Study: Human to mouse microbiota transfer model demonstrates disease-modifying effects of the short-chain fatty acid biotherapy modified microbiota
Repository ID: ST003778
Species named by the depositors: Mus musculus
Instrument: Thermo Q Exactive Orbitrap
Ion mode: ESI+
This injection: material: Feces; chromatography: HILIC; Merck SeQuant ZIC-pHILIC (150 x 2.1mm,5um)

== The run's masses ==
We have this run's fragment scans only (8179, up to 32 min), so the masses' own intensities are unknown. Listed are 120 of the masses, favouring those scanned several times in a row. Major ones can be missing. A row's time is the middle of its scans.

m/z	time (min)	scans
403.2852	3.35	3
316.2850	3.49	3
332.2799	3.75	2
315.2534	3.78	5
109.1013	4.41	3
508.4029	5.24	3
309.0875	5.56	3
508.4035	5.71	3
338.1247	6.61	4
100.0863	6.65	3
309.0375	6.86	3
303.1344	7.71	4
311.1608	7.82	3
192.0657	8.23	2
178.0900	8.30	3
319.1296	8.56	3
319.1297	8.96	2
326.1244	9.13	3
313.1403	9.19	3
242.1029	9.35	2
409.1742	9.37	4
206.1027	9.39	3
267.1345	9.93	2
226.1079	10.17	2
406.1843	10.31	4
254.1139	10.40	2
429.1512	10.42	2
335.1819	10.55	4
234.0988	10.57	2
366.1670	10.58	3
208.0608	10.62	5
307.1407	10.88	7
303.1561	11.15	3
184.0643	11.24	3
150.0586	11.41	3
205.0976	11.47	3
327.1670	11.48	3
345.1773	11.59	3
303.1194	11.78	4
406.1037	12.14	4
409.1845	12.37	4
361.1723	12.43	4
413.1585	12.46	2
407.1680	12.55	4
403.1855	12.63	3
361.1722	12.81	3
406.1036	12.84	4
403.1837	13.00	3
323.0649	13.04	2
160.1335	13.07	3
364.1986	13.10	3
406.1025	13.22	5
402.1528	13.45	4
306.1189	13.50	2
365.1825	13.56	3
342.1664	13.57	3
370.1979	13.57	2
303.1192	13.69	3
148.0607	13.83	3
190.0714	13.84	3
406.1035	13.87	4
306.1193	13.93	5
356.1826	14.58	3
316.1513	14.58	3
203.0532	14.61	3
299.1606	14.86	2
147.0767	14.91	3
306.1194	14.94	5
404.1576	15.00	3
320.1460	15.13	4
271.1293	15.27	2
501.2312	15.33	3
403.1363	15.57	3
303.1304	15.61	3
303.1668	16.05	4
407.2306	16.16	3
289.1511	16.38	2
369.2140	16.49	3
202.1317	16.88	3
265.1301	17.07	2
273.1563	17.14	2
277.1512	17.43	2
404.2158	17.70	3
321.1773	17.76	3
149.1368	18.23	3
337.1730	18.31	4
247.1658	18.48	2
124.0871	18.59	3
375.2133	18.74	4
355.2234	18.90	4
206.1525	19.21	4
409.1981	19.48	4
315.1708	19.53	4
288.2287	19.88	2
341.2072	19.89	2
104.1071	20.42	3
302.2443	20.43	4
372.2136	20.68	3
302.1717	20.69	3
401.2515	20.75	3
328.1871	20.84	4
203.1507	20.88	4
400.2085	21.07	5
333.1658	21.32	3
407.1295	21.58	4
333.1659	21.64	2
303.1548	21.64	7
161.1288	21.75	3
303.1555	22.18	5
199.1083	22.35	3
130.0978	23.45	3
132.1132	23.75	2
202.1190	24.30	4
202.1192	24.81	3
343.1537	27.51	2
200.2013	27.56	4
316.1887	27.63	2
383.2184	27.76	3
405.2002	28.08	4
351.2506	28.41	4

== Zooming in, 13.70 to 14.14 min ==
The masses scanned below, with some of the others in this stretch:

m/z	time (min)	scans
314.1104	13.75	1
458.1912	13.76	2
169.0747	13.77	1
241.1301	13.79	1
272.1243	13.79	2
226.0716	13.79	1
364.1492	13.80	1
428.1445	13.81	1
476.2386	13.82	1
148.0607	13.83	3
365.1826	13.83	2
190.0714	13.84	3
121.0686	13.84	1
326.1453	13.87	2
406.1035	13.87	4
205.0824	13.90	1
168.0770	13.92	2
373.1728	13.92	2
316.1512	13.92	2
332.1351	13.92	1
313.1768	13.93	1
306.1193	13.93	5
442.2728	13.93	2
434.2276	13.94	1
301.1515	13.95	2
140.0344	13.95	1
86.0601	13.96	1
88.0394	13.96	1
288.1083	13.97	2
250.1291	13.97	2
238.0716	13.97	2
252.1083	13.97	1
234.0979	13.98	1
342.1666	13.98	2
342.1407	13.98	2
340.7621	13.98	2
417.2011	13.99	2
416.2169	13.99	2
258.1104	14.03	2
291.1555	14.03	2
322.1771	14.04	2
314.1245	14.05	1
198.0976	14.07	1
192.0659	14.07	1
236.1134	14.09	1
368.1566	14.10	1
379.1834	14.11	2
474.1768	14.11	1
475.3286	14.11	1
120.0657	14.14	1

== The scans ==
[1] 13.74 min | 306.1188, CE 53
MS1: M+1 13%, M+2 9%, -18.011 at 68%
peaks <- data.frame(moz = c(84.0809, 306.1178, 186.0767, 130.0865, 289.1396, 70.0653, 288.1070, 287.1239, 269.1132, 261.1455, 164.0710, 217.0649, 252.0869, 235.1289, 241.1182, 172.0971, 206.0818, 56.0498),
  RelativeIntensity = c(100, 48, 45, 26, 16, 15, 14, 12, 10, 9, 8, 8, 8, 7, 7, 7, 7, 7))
C12H20NO8+; most likely C12H19NO8 as [M+H]+. No structure assigned. (p = 0.82).
Peak formulas, by exact mass: 306.1178 precursor; 252.0869 C12H14NO5+ (loss of 3 H2O); 206.0818 C11H12NO3+; 186.0767 C8H12NO4+ (loss of C4H8O4); 172.0971 C8H14NO3+ (loss of C4H6O5); 164.0710 C9H10NO2+; 130.0865 C6H12NO2+ (loss of C6H8O6); 84.0809 C5H10N+; 70.0653 C4H8N+; 56.0498 C3H6N+

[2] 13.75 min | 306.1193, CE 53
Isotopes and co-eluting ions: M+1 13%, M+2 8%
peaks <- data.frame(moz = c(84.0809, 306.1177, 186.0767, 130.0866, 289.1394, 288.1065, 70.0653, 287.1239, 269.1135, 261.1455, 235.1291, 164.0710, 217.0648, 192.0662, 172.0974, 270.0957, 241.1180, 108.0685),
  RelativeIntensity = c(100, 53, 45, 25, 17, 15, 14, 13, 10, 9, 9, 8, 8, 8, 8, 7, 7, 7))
C12H20NO8+; most likely C12H19NO8 as [M+H]+. No structure assigned. (p = 0.82).
Peak formulas, by exact mass: 306.1177 precursor; 192.0662 C10H10NO3+; 186.0767 C8H12NO4+ (loss of C4H8O4); 172.0974 C8H14NO3+ (loss of C4H6O5); 164.0710 C9H10NO2+; 130.0866 C6H12NO2+ (loss of C6H8O6); 84.0809 C5H10N+; 70.0653 C4H8N+

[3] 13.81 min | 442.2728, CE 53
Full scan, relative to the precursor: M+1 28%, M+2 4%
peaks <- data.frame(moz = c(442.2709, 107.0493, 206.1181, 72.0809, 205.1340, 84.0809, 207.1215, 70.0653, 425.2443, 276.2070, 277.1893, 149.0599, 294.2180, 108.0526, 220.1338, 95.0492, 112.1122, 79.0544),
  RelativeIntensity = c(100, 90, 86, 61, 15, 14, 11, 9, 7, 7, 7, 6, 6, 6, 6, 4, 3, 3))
C25H36N3O4+; most likely C25H35N3O4 as [M+H]+. No structure assigned. (p = 0.97). Likely class: Phenols.
Peak formulas, by exact mass: 442.2709 precursor; 425.2443 C25H33N2O4+ (loss of NH3); 294.2180 C16H28N3O2+ (loss of C9H8O2); 276.2070 C16H26N3O+ (loss of C9H10O3); 220.1338 C13H18NO2+; 206.1181 C12H16NO2+; 205.1340 C12H17N2O+; 149.0599 C9H9O2+; 107.0493 C7H7O+; 95.0492 C6H7O+; 84.0809 C5H10N+; 72.0809 C4H10N+; 70.0653 C4H8N+
Structure candidates for C25H35N3O4 [M+H]+, most likely first: 0.17 NCCCCN(CCCNC(=O)CCc1ccc(O)cc1)C(=O)CCc1ccc(O)cc1 (in silico); 0.03 O=C(CCc1ccc(O)cc1)NCCCCNCCCNC(=O)CCc1ccc(O)cc1 (in silico); 0.80 not listed

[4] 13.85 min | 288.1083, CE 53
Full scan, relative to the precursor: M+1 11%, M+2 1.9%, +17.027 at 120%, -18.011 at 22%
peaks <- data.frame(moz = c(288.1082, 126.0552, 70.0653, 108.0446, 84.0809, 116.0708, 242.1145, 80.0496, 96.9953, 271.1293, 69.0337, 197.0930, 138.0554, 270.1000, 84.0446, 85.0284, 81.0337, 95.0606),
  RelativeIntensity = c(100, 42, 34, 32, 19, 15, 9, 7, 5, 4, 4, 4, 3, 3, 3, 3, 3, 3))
Ion formula C12H18NO7+; adduct and structure open. This ion alone may not settle the call. (p = 0.97).
Peak formulas, by exact mass: 288.1082 precursor; 138.0554 C7H8NO2+ (loss of C5H10O5); 126.0552 C6H8NO2+ (loss of C6H10O5); 116.0708 C5H10NO2+ (loss of C7H8O5); 108.0446 C6H6NO+ (loss of C6H12O6); 85.0284 C4H5O2+; 84.0809 C5H10N+; 84.0446 C4H6NO+; 81.0337 C5H5O+; 80.0496 C5H6N+; 70.0653 C4H8N+; 69.0337 C4H5O+

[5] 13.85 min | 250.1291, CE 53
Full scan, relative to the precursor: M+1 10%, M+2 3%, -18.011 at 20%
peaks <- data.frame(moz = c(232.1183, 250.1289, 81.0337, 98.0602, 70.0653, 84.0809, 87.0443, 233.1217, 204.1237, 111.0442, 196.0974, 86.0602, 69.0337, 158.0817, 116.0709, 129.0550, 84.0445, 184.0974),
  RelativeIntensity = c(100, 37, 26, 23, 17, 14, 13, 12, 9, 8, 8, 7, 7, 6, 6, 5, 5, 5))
Best ion formula, uncertain: C10H20NO6+. The call may need more than this one scan. (p = 0.65).
Peak formulas, by exact mass: 250.1289 precursor; 232.1183 C10H18NO5+ (loss of H2O); 204.1237 C9H18NO4+ (loss of CH2O2); 196.0974 C10H14NO3+ (loss of 3 H2O); 184.0974 C9H14NO3+; 158.0817 C7H12NO3+ (loss of C3H8O3); 129.0550 C6H9O3+ (loss of C4H11NO3); 116.0709 C5H10NO2+ (loss of C5H10O4); 111.0442 C6H7O2+; 98.0602 C5H8NO+ (loss of C5H12O5); 87.0443 C4H7O2+ (loss of C6H13NO4); 86.0602 C4H8NO+ (loss of C6H12O5); 84.0809 C5H10N+ (loss of C5H10O6); 84.0445 C4H6NO+ (loss of C6H14O5); 81.0337 C5H5O+; 70.0653 C4H8N+ (loss of C6H12O6); 69.0337 C4H5O+ (loss of C6H15NO5)
Structure candidates for C10H19NO6 [M+H]+, most likely first: 0.14 O=C(O)CCCCNCC1(O)OCC(O)C1O; 0.05 O=C(O)CCCCNCC(=O)C(O)C(O)CO (in silico); 0.81 not listed

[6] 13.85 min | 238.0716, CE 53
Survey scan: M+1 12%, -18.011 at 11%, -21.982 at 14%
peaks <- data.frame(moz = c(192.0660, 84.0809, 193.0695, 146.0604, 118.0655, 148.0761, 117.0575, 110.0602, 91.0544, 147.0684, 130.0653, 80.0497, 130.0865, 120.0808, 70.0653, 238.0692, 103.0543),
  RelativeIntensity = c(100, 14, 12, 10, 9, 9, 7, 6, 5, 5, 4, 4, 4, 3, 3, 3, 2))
C11H12NO5+; most likely C11H11NO5 as [M+H]+. No structure assigned. (p = 0.92).
Peak formulas, by exact mass: 238.0692 precursor; 192.0660 C10H10NO3+ (loss of CH2O2); 148.0761 C9H10NO+ (loss of C2H2O4); 146.0604 C9H8NO+ (loss of C2H4O4); 130.0653 C9H8N+ (loss of C2H4O5); 118.0655 C8H8N+ (loss of C3H4O5); 110.0602 C6H8NO+ (loss of C5H4O4); 91.0544 C7H7+ (loss of C4H5NO5); 80.0497 C5H6N+ (loss of C6H6O5)
Structure candidates for C11H11NO5 [M+H]+, most likely first: 0.17 N-(carboxycarbonyl)-phenylalanine, O=C(O)C(=O)NC(Cc1ccccc1)C(=O)O; 0.83 not listed

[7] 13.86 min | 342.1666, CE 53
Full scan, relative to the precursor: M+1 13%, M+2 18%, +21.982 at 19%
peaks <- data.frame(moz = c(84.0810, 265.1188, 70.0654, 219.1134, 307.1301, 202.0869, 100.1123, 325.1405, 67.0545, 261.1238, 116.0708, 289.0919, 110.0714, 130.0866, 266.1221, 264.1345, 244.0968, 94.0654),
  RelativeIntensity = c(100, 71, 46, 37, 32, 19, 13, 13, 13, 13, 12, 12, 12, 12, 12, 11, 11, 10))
Best ion formula, uncertain: C15H24N3O6+. (p = 0.76).
Peak formulas, by exact mass: 325.1405 C15H21N2O6+ (loss of NH3); 307.1301 C15H19N2O5+ (loss of H2O + NH3); 265.1188 C13H17N2O4+ (loss of C2H7NO2); 264.1345 C13H18N3O3+ (loss of C2H6O3); 261.1238 C14H17N2O3+; 244.0968 C14H14NO3+; 219.1134 C12H15N2O2+ (loss of C3H9NO4); 202.0869 C12H12NO2+; 130.0866 C6H12NO2+; 116.0708 C5H10NO2+; 110.0714 C5H8N3+; 100.1123 C6H14N+; 94.0654 C6H8N+; 84.0810 C5H10N+; 70.0654 C4H8N+; 67.0545 C5H7+

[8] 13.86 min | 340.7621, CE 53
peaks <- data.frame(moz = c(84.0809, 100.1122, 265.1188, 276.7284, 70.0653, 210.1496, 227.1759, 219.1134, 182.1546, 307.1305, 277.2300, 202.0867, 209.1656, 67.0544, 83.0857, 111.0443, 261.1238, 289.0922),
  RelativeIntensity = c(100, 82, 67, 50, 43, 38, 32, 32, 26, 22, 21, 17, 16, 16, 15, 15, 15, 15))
By mass alone: 111.0443 C6H7O2+, 100.1122 C6H14N+, 84.0809 C5H10N+, 83.0857 C6H11+, 70.0653 C4H8N+, 67.0544 C5H7+. Commonly read as 84.0809 (lysine or pipecolate immonium), 70.0653 (proline immonium), though other structures fit. The spectrum may be mixed.

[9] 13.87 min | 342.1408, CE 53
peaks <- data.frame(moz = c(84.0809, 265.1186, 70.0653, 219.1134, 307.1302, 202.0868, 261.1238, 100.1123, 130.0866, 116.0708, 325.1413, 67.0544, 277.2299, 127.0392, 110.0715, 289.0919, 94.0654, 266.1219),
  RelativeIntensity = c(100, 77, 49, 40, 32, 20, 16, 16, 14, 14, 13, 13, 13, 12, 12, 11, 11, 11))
By mass alone: 130.0866 C6H12NO2+, 127.0392 C6H7O3+, 116.0708 C5H10NO2+, 110.0715 C5H8N3+, 100.1123 C6H14N+, 94.0654 C6H8N+, 84.0809 C5H10N+, 70.0653 C4H8N+, 67.0544 C5H7+. Commonly read as 84.0809 (lysine or pipecolate immonium), 70.0653 (proline immonium), though other structures fit. Tentative formulas, best first: C13H20N5O6+, score 0.42. The spectrum may be mixed.

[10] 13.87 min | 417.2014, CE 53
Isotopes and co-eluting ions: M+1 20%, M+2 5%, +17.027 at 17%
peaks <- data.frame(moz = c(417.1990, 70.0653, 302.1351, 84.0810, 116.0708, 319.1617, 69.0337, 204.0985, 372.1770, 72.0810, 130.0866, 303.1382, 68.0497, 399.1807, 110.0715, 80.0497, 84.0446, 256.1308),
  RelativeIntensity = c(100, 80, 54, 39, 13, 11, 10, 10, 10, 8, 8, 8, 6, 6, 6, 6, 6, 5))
By mass alone: 130.0866 C6H12NO2+, 116.0708 C5H10NO2+, 110.0715 C5H8N3+, 84.0810 C5H10N+, 84.0446 C4H6NO+, 80.0497 C5H6N+, 72.0810 C4H10N+, 70.0653 C4H8N+, 69.0337 C4H5O+, 68.0497 C4H6N+. Commonly read as 84.0810 (lysine or pipecolate immonium), 70.0653 (proline immonium), though other structures fit.

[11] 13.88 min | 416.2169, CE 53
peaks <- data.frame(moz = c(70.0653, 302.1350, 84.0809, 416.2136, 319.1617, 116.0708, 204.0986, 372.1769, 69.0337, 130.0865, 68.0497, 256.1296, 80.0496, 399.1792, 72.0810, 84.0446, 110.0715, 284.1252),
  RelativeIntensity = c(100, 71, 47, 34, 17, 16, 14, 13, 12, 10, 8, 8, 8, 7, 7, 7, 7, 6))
By mass alone: 130.0865 C6H12NO2+, 116.0708 C5H10NO2+, 110.0715 C5H8N3+, 84.0809 C5H10N+, 84.0446 C4H6NO+, 80.0496 C5H6N+, 72.0810 C4H10N+, 70.0653 C4H8N+, 69.0337 C4H5O+, 68.0497 C4H6N+. Commonly read as 84.0809 (lysine or pipecolate immonium), 70.0653 (proline immonium), though other structures fit. The spectrum may be mixed.

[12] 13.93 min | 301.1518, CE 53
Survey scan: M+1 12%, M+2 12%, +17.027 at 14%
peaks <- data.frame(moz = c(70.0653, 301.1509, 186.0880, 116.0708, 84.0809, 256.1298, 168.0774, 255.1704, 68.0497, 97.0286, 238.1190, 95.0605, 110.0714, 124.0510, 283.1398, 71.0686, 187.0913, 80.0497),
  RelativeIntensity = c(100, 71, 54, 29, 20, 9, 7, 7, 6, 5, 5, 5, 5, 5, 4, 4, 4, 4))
C12H21N4O5+; most likely C12H20N4O5 as [M+H]+. No structure assigned. (p = 0.85).
Peak formulas, by exact mass: 301.1509 precursor; 283.1398 C12H19N4O4+ (loss of H2O); 256.1298 C11H18N3O4+ (loss of CH3NO); 238.1190 C11H16N3O3+ (loss of CH5NO2); 186.0880 C7H12N3O3+ (loss of C5H9NO2); 168.0774 C7H10N3O2+ (loss of C5H11NO3); 124.0510 C5H6N3O+ (loss of C7H15NO4); 116.0708 C5H10NO2+ (loss of C7H11N3O3); 110.0714 C5H8N3+ (loss of C7H13NO5); 97.0286 C5H5O2+; 95.0605 C5H7N2+; 84.0809 C5H10N+; 80.0497 C5H6N+; 70.0653 C4H8N+; 68.0497 C4H6N+
Structure candidates for C12H20N4O5 [M+H]+, most likely first: 0.11 NC(CCCN=C1NC(=O)C(CC=C(O)CO)N1)C(=O)O (in silico); 0.89 not listed

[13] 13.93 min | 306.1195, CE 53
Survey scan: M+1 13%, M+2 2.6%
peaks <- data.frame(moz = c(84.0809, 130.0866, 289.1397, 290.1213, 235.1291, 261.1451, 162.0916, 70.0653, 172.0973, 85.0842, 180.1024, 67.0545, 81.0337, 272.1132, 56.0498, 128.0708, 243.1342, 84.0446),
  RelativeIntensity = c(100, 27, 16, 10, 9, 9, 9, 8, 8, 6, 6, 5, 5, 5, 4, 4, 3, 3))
C12H20NO8+; most likely C12H19NO8 as [M+H]+. No structure assigned. This scan alone may not settle the call. (p = 0.77).
Peak formulas, by exact mass: 180.1024 C10H14NO2+ (loss of C2H6O6); 172.0973 C8H14NO3+ (loss of C4H6O5); 162.0916 C10H12NO+; 130.0866 C6H12NO2+ (loss of C6H8O6); 84.0809 C5H10N+; 81.0337 C5H5O+; 70.0653 C4H8N+; 67.0545 C5H7+

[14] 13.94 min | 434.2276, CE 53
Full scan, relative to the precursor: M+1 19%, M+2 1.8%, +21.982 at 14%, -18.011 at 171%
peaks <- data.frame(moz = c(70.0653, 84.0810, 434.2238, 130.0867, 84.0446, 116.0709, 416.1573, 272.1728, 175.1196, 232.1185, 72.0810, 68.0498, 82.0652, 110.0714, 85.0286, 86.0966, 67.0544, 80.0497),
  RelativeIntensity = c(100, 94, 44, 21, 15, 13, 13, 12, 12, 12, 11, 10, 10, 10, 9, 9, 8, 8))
By mass alone: 130.0867 C6H12NO2+, 116.0709 C5H10NO2+, 110.0714 C5H8N3+, 86.0966 C5H12N+, 85.0286 C4H5O2+, 84.0810 C5H10N+, 84.0446 C4H6NO+, 82.0652 C5H8N+, 80.0497 C5H6N+, 72.0810 C4H10N+, 70.0653 C4H8N+, 68.0498 C4H6N+, 67.0544 C5H7+. Commonly read as 84.0810 (lysine or pipecolate immonium), 84.0446 (glutamate or glutamine fragment), 70.0653 (proline immonium), though other structures fit.

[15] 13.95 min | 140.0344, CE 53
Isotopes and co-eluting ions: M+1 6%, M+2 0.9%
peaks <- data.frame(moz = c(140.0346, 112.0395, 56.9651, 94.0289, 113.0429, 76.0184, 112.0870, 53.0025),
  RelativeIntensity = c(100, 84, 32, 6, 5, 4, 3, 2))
C6H6NO3+; most likely C6H5NO3 as [M+H]+. No structure assigned. (p = 0.99).
Peak formulas, by exact mass: 140.0346 precursor; 112.0395 C5H6NO2+ (loss of CO); 94.0289 C5H4NO+ (loss of CH2O2)
Structure candidates for C6H5NO3 [M+H]+, most likely first: 0.41 5-Hydroxypicolinic acid, O=C(O)c1ccc(O)cn1; 0.05 (5-hydroxy-2-pyridinyl) formate, O=COc1ccc(O)cn1; 0.04 5-hydroxy-6-oxo-1H-pyridine-2-carbaldehyde, O=Cc1ccc(O)c(=O)[nH]1; 0.50 not listed

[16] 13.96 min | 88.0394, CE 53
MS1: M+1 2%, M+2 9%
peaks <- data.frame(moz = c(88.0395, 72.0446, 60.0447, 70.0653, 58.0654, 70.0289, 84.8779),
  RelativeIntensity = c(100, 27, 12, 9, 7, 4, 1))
Best ion formula, uncertain: C3H6NO2+. Possibly formed in the source.

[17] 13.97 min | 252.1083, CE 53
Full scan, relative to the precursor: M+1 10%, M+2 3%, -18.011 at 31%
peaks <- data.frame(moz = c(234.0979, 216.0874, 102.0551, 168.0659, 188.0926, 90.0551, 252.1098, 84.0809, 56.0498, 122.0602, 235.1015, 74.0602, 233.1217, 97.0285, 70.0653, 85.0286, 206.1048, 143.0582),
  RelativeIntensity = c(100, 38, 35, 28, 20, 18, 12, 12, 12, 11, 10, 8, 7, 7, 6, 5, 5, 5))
C9H18NO7+; most likely C9H17NO7 as [M+H]+. No structure assigned. (p = 0.96).
Peak formulas, by exact mass: 252.1098 precursor; 234.0979 C9H16NO6+ (loss of H2O); 216.0874 C9H14NO5+ (loss of 2 H2O); 188.0926 C8H14NO4+ (loss of CH2O2 + H2O); 168.0659 C8H10NO3+; 122.0602 C7H8NO+; 102.0551 C4H8NO2+ (loss of C5H10O5); 97.0285 C5H5O2+; 90.0551 C3H8NO2+ (loss of C6H10O5); 85.0286 C4H5O2+ (loss of C5H13NO5); 84.0809 C5H10N+ (loss of C4H8O7); 74.0602 C3H8NO+ (loss of C6H10O6); 70.0653 C4H8N+ (loss of C5H10O7); 56.0498 C3H6N+ (loss of C6H12O7)
Structure candidates for C9H17NO7 [M+H]+, most likely first: 0.17 N-(1-Deoxy-1-fructosyl)alanine, CC(NCC1(O)OC(CO)C(O)C1O)C(=O)O; 0.11 N-(1-deoxy-fructopyranos-1-yl)-alanine betaine, CC(NCC1(O)OCC(O)C(O)C1O)C(=O)O; 0.06 CC(NCC(=O)C(O)C(O)C(O)CO)C(=O)O; 0.04 CC(NC(C=O)C(O)C(O)C(O)CO)C(=O)O; 0.04 CC(NC1(CO)OCC(O)C(O)C1O)C(=O)O; 0.58 not listed

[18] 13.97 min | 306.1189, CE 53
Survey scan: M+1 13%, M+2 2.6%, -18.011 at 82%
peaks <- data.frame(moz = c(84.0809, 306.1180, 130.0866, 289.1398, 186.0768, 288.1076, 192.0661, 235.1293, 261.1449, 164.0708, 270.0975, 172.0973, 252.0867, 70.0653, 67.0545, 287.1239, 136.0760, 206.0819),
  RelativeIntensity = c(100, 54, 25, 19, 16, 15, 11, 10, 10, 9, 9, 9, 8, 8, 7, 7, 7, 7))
Ion formula C12H20NO8+; adduct and structure open. (p = 0.97).
Peak formulas, by exact mass: 306.1180 precursor; 288.1076 C12H18NO7+ (loss of H2O); 270.0975 C12H16NO6+ (loss of 2 H2O); 252.0867 C12H14NO5+ (loss of 3 H2O); 206.0819 C11H12NO3+; 192.0661 C10H10NO3+; 186.0768 C8H12NO4+ (loss of C4H8O4); 172.0973 C8H14NO3+ (loss of C4H6O5); 164.0708 C9H10NO2+; 136.0760 C8H10NO+ (loss of C4H10O7); 130.0866 C6H12NO2+ (loss of C6H8O6); 84.0809 C5H10N+; 70.0653 C4H8N+; 67.0545 C5H7+

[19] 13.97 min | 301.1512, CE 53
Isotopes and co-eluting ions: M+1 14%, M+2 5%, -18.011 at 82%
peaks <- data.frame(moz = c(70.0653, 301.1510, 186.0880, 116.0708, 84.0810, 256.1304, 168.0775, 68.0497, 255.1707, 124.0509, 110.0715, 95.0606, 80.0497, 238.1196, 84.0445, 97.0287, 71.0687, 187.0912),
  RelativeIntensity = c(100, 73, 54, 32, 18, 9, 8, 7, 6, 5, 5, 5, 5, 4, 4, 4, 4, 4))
C12H21N4O5+; most likely C12H20N4O5 as [M+H]+. No structure assigned. (p = 0.85).
Peak formulas, by exact mass: 301.1510 precursor; 256.1304 C11H18N3O4+ (loss of CH3NO); 238.1196 C11H16N3O3+ (loss of CH5NO2); 186.0880 C7H12N3O3+ (loss of C5H9NO2); 168.0775 C7H10N3O2+ (loss of C5H11NO3); 124.0509 C5H6N3O+ (loss of C7H15NO4); 116.0708 C5H10NO2+ (loss of C7H11N3O3); 110.0715 C5H8N3+ (loss of C7H13NO5); 97.0287 C5H5O2+; 95.0606 C5H7N2+; 84.0810 C5H10N+; 84.0445 C4H6NO+; 80.0497 C5H6N+; 70.0653 C4H8N+; 68.0497 C4H6N+
Structure candidates for C12H20N4O5 [M+H]+, most likely first: 0.11 NC(CCCN=C1NC(=O)C(CC=C(O)CO)N1)C(=O)O (in silico); 0.89 not listed

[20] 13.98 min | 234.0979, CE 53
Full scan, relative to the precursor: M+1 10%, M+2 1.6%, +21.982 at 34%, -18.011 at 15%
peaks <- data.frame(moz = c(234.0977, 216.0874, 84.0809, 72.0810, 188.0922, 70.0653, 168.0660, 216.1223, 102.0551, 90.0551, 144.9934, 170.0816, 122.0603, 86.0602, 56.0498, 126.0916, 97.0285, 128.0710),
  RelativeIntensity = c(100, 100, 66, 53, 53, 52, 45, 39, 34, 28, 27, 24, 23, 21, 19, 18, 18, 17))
Ion formula C9H16NO6+; adduct and structure open. This ion alone may not settle the call. (p = 0.93).
Peak formulas, by exact mass: 234.0977 precursor; 216.0874 C9H14NO5+ (loss of H2O); 188.0922 C8H14NO4+ (loss of CH2O2); 170.0816 C8H12NO3+ (loss of CH2O2 + H2O); 168.0660 C8H10NO3+; 128.0710 C6H10NO2+ (loss of C3H6O4); 126.0916 C7H12NO+ (loss of C2H4O5); 122.0603 C7H8NO+; 102.0551 C4H8NO2+ (loss of C5H8O4); 97.0285 C5H5O2+ (loss of C4H11NO4); 90.0551 C3H8NO2+ (loss of C6H8O4); 86.0602 C4H8NO+ (loss of C5H8O5); 84.0809 C5H10N+ (loss of C4H6O6); 72.0810 C4H10N+ (loss of C5H6O6); 70.0653 C4H8N+ (loss of C5H8O6); 56.0498 C3H6N+ (loss of C6H10O6)

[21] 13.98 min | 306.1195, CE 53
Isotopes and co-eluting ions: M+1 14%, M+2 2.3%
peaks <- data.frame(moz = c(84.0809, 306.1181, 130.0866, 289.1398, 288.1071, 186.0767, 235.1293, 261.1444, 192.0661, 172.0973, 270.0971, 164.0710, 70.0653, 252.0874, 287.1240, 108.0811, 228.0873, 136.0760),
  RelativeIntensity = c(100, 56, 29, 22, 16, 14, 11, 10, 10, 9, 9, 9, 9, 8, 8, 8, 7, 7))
C12H20NO8+; most likely C12H19NO8 as [M+H]+. No structure assigned. (p = 0.82).
Peak formulas, by exact mass: 306.1181 precursor; 270.0971 C12H16NO6+ (loss of 2 H2O); 252.0874 C12H14NO5+ (loss of 3 H2O); 228.0873 C10H14NO5+ (loss of C2H6O3); 192.0661 C10H10NO3+; 186.0767 C8H12NO4+ (loss of C4H8O4); 172.0973 C8H14NO3+ (loss of C4H6O5); 164.0710 C9H10NO2+; 136.0760 C8H10NO+ (loss of C4H10O7); 130.0866 C6H12NO2+ (loss of C6H8O6); 108.0811 C7H10N+ (loss of C5H10O8); 84.0809 C5H10N+; 70.0653 C4H8N+

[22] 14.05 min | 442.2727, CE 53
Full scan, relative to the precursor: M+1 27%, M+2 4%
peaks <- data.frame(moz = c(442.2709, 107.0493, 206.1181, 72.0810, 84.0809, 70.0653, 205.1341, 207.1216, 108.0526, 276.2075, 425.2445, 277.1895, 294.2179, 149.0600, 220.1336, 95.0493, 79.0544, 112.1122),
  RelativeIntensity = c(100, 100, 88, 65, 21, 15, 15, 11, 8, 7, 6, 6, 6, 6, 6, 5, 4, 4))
C25H36N3O4+; most likely C25H35N3O4 as [M+H]+. No structure assigned. (p = 0.96). Likely class: Phenols.
Peak formulas, by exact mass: 442.2709 precursor; 425.2445 C25H33N2O4+ (loss of NH3); 294.2179 C16H28N3O2+ (loss of C9H8O2); 276.2075 C16H26N3O+ (loss of C9H10O3); 220.1336 C13H18NO2+; 206.1181 C12H16NO2+; 205.1341 C12H17N2O+; 149.0600 C9H9O2+; 112.1122 C7H14N+; 107.0493 C7H7O+; 95.0493 C6H7O+; 84.0809 C5H10N+; 79.0544 C6H7+; 72.0810 C4H10N+; 70.0653 C4H8N+
Structure candidates for C25H35N3O4 [M+H]+, most likely first: 0.17 NCCCCN(CCCNC(=O)CCc1ccc(O)cc1)C(=O)CCc1ccc(O)cc1 (in silico); 0.03 O=C(CCc1ccc(O)cc1)NCCCCNCCCNC(=O)CCc1ccc(O)cc1 (in silico); 0.80 not listed

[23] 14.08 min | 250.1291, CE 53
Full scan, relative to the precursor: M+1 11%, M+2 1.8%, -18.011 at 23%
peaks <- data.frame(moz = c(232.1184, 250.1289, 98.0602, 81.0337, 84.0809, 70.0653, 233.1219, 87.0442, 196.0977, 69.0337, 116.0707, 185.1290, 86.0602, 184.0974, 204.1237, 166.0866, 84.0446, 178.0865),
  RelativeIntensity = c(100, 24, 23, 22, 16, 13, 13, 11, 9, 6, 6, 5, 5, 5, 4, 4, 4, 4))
Best ion formula, uncertain: C10H20NO6+. The call may need more than this one scan. (p = 0.78).
Peak formulas, by exact mass: 250.1289 precursor; 232.1184 C10H18NO5+ (loss of H2O); 204.1237 C9H18NO4+ (loss of CH2O2); 196.0977 C10H14NO3+ (loss of 3 H2O); 184.0974 C9H14NO3+; 166.0866 C9H12NO2+; 116.0707 C5H10NO2+ (loss of C5H10O4); 98.0602 C5H8NO+ (loss of C5H12O5); 87.0442 C4H7O2+ (loss of C6H13NO4); 86.0602 C4H8NO+ (loss of C6H12O5); 84.0809 C5H10N+ (loss of C5H10O6); 84.0446 C4H6NO+ (loss of C6H14O5); 81.0337 C5H5O+; 70.0653 C4H8N+ (loss of C6H12O6); 69.0337 C4H5O+ (loss of C6H15NO5)
Structure candidates for C10H19NO6 [M+H]+, most likely first: 0.16 O=C(O)CCCCNCC1(O)OCC(O)C1O; 0.05 O=C(O)CCCCNCC(=O)C(O)C(O)CO (in silico); 0.79 not listed

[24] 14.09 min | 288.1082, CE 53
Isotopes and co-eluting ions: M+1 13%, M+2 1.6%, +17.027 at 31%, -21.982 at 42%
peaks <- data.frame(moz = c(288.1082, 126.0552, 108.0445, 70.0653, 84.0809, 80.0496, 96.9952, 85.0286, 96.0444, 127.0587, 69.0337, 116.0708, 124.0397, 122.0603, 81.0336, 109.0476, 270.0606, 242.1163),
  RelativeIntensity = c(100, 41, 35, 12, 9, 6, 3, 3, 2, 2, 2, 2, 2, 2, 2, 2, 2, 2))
Ion formula C12H18NO7+; adduct and structure open. (p = 1.00).
Peak formulas, by exact mass: 288.1082 precursor; 126.0552 C6H8NO2+ (loss of C6H10O5); 124.0397 C6H6NO2+ (loss of C6H12O5); 122.0603 C7H8NO+ (loss of C5H10O6); 116.0708 C5H10NO2+ (loss of C7H8O5); 108.0445 C6H6NO+ (loss of C6H12O6); 96.0444 C5H6NO+ (loss of C7H12O6); 85.0286 C4H5O2+; 84.0809 C5H10N+; 81.0336 C5H5O+; 80.0496 C5H6N+; 70.0653 C4H8N+; 69.0337 C4H5O+

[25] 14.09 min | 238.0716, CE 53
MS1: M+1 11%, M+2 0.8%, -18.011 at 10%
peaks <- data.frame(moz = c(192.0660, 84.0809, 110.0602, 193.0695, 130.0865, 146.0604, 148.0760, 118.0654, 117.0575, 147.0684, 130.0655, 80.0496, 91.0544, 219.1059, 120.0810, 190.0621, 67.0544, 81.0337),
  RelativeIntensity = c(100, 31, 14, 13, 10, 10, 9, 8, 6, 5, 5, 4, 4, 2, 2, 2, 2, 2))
C11H12NO5+; most likely C11H11NO5 as [M+H]+. No structure assigned. (p = 0.84).
Peak formulas, by exact mass: 192.0660 C10H10NO3+ (loss of CH2O2); 148.0760 C9H10NO+ (loss of C2H2O4); 146.0604 C9H8NO+ (loss of C2H4O4); 130.0655 C9H8N+ (loss of C2H4O5); 118.0654 C8H8N+ (loss of C3H4O5); 110.0602 C6H8NO+ (loss of C5H4O4); 80.0496 C5H6N+ (loss of C6H6O5)

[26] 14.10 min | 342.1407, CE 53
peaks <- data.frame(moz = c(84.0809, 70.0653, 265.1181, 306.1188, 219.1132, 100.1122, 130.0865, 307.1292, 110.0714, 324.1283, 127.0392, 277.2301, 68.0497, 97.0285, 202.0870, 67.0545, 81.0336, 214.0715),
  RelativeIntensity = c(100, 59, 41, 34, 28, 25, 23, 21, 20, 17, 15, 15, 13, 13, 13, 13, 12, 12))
Losses from the precursor: 2 H2O to 306.1188. By mass alone: 130.0865 C6H12NO2+, 127.0392 C6H7O3+, 110.0714 C5H8N3+, 100.1122 C6H14N+, 97.0285 C5H5O2+, 84.0809 C5H10N+, 81.0336 C5H5O+, 70.0653 C4H8N+, 68.0497 C4H6N+, 67.0545 C5H7+. Commonly read as 110.0714 (histidine immonium), 84.0809 (lysine or pipecolate immonium), 70.0653 (proline immonium), though other structures fit. The spectrum may be mixed.

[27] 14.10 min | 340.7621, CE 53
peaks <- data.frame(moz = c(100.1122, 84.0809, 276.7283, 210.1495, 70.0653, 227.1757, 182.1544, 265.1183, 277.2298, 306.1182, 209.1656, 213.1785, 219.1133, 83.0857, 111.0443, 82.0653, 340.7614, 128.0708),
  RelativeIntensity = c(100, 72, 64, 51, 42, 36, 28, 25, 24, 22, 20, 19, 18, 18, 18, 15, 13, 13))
By mass alone: 128.0708 C6H10NO2+, 111.0443 C6H7O2+, 100.1122 C6H14N+, 84.0809 C5H10N+, 83.0857 C6H11+, 82.0653 C5H8N+, 70.0653 C4H8N+. Commonly read as 84.0809 (lysine or pipecolate immonium), 70.0653 (proline immonium), though other structures fit. The spectrum may be mixed.

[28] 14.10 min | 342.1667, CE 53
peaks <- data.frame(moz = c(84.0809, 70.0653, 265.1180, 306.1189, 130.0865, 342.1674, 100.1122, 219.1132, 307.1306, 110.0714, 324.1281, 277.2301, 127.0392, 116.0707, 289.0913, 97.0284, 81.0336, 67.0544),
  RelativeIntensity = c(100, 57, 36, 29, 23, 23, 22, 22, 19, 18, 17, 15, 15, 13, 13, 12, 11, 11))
Best ion formula, uncertain: C15H24N3O6+. (p = 0.76) The spectrum may be mixed.
Peak formulas, by exact mass: 342.1674 precursor; 265.1180 C13H17N2O4+ (loss of C2H7NO2); 219.1132 C12H15N2O2+ (loss of C3H9NO4); 130.0865 C6H12NO2+; 127.0392 C6H7O3+; 116.0707 C5H10NO2+; 110.0714 C5H8N3+; 100.1122 C6H14N+; 97.0284 C5H5O2+; 84.0809 C5H10N+; 81.0336 C5H5O+; 70.0653 C4H8N+; 67.0544 C5H7+

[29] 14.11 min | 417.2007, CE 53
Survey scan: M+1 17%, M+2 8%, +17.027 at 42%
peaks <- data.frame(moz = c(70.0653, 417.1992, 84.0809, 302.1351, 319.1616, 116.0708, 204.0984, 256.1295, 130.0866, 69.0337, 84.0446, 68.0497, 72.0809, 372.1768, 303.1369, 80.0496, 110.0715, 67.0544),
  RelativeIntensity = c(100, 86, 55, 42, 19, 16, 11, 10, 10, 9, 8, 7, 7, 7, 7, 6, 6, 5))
By mass alone: 130.0866 C6H12NO2+, 116.0708 C5H10NO2+, 110.0715 C5H8N3+, 84.0809 C5H10N+, 84.0446 C4H6NO+, 80.0496 C5H6N+, 72.0809 C4H10N+, 70.0653 C4H8N+, 69.0337 C4H5O+, 68.0497 C4H6N+, 67.0544 C5H7+. Commonly read as 84.0809 (lysine or pipecolate immonium), 70.0653 (proline immonium), though other structures fit.

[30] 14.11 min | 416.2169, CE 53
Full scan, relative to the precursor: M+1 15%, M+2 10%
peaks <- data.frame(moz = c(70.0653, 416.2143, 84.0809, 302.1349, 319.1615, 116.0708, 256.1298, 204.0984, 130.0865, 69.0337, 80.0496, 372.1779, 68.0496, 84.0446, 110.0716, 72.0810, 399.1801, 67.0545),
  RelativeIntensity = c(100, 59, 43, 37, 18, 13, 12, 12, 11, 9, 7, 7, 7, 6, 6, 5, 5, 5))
By mass alone: 130.0865 C6H12NO2+, 116.0708 C5H10NO2+, 110.0716 C5H8N3+, 84.0809 C5H10N+, 84.0446 C4H6NO+, 80.0496 C5H6N+, 72.0810 C4H10N+, 70.0653 C4H8N+, 69.0337 C4H5O+, 68.0496 C4H6N+, 67.0545 C5H7+. Commonly read as 84.0809 (lysine or pipecolate immonium), 70.0653 (proline immonium), though other structures fit.

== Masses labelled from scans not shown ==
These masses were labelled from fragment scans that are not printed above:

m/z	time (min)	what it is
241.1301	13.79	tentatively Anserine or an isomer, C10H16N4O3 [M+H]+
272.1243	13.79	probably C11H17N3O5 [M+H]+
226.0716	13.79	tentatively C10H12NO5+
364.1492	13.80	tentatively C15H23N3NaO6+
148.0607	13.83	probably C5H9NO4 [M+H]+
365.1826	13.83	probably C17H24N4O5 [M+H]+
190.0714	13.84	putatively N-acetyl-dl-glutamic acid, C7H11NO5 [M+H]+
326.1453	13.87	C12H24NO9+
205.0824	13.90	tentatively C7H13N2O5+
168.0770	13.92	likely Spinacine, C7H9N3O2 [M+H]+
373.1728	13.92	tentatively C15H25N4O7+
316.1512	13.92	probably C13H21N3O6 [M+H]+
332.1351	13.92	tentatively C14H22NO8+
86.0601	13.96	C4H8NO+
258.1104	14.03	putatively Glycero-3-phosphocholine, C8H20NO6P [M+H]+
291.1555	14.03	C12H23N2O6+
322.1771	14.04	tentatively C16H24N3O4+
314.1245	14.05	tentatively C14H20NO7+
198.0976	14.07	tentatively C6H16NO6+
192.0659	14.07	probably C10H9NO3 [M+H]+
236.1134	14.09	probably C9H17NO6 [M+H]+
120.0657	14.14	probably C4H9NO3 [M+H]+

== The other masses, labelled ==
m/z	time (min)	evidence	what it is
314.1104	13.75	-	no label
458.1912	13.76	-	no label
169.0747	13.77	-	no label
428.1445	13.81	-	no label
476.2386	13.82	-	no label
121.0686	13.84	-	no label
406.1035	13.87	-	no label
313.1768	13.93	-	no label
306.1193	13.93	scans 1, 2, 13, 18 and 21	probably C12H19NO8 [M+H]+
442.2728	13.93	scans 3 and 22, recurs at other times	probably C25H35N3O4 [M+H]+ (perhaps background, or a peak's tail)
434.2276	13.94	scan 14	no label
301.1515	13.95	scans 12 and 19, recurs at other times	probably C12H20N4O5 [M+H]+ (perhaps background, or a peak's tail)
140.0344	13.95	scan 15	probably C6H5NO3 [M+H]+
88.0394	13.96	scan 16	tentatively C3H6NO2+
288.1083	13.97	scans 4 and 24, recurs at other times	probably C12H18NO7+ (perhaps background, or a peak's tail)
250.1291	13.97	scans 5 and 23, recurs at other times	tentatively C10H20NO6+ (perhaps background, or a peak's tail)
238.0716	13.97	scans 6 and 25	probably C11H11NO5 [M+H]+
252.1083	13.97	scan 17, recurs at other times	probably C9H17NO7 [M+H]+ (perhaps background, or a peak's tail)
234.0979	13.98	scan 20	probably C9H16NO6+
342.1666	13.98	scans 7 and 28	tentatively C15H24N3O6+
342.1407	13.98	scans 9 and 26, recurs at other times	no label (perhaps background, or a peak's tail)
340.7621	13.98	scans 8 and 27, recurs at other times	no label (perhaps background, or a peak's tail)
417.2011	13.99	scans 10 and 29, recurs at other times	no label (perhaps background, or a peak's tail)
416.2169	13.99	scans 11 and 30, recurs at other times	no label (perhaps background, or a peak's tail)
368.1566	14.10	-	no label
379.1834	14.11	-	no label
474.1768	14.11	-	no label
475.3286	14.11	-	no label